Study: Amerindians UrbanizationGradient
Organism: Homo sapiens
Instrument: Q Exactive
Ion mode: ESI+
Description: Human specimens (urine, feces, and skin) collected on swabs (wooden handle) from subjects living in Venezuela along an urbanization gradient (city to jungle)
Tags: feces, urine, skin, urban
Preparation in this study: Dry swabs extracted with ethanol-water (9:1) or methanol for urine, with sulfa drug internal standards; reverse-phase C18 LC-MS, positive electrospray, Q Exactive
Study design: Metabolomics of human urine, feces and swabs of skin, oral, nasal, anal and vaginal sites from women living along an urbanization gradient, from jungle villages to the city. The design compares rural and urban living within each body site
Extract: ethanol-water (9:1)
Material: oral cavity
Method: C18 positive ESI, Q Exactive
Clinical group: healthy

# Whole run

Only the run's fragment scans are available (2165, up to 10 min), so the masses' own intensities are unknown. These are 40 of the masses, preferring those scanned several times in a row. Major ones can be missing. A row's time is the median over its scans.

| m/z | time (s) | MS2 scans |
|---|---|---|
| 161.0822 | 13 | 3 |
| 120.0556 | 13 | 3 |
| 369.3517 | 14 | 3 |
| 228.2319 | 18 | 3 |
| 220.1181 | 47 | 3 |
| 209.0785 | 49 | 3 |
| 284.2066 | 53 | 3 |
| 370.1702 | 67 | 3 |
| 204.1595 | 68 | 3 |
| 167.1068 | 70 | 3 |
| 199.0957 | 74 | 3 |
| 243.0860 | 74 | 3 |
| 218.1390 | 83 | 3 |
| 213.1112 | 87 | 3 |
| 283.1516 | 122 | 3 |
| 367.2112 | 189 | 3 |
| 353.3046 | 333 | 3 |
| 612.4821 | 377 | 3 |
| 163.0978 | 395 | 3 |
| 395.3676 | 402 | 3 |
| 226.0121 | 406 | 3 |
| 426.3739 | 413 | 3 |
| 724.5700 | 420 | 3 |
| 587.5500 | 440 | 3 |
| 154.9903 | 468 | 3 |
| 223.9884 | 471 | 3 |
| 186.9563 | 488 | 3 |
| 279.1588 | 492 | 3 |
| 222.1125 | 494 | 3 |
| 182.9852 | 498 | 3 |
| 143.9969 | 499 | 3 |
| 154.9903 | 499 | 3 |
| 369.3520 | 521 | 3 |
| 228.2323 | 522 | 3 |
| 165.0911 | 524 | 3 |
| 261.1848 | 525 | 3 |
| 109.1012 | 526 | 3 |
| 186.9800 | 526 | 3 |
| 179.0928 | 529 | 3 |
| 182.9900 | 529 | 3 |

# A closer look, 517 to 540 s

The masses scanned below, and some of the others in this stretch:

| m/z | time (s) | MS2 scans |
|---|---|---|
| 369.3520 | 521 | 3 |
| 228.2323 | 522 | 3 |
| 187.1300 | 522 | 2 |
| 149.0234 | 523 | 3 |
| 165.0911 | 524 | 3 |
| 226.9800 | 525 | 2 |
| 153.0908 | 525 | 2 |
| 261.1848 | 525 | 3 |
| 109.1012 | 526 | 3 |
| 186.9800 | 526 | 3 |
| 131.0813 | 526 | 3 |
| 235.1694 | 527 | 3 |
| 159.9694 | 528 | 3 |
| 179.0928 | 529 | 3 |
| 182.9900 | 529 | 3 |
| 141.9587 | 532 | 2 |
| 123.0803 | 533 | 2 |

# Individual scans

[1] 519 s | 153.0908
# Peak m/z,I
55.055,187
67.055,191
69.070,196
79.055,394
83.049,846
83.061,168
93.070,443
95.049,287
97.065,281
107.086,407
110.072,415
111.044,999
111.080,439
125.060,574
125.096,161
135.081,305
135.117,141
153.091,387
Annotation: Tentative composition C9H13O2+.

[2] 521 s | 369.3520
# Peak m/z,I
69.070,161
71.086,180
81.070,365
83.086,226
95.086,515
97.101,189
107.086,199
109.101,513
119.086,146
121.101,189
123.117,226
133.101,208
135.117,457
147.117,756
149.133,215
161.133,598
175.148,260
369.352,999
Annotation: Composition C27H45+; not identified further.

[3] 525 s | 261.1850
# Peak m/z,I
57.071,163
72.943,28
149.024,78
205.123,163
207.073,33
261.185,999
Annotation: Composition C17H25O2+; not identified further.

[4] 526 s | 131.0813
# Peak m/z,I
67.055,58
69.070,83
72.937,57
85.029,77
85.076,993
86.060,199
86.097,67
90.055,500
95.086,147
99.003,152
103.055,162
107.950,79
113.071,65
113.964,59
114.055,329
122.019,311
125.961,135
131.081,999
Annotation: Composition C5H11N2O2+; not identified further. Likely class: Carboxylic acids and derivatives.

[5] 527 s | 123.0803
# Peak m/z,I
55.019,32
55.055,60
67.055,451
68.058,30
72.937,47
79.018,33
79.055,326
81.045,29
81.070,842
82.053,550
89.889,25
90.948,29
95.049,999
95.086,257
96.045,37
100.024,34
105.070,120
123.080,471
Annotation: Composition C8H11O+; not identified further.

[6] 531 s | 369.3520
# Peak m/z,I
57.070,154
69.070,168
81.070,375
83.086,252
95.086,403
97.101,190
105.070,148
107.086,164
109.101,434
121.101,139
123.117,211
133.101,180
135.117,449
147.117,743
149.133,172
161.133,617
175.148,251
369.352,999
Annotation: Composition C27H45+; not identified further.

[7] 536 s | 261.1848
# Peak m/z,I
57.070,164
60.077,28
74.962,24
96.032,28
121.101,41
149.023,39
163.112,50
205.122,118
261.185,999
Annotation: Composition C17H25O2+; not identified further.
Ranked candidates for C17H24O2 [M+H]+: 0.13 3-(3,5-ditert-butyl-4-hydroxyphenyl)prop-2-enal, CC(C)(C)c1cc(C=CC=O)cc(C(C)(C)C)c1O; 0.04 CC(=O)C=C1C=C(C(C)(C)C)C(=O)C(C(C)(C)C)=C1; 0.83 something else

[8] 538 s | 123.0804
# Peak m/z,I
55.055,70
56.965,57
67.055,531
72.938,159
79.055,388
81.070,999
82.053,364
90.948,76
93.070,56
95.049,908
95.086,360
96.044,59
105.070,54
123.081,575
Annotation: Composition C8H11O+; not identified further.

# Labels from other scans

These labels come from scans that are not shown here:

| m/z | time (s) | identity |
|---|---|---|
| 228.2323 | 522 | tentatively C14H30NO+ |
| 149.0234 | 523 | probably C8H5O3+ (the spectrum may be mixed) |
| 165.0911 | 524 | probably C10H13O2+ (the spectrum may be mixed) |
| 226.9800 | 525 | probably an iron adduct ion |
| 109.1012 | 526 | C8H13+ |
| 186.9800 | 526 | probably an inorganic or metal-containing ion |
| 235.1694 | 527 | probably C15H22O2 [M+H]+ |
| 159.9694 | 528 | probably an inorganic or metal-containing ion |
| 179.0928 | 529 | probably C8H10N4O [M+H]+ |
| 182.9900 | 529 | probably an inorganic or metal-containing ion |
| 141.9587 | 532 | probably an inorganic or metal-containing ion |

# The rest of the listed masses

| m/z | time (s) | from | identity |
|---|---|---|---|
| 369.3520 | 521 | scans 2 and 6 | C27H45+ |
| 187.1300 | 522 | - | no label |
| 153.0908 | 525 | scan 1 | tentatively C9H13O2+ |
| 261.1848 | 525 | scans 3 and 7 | C17H25O2+ |
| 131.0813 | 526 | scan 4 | C5H11N2O2+ |
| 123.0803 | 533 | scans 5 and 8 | C8H11O+ |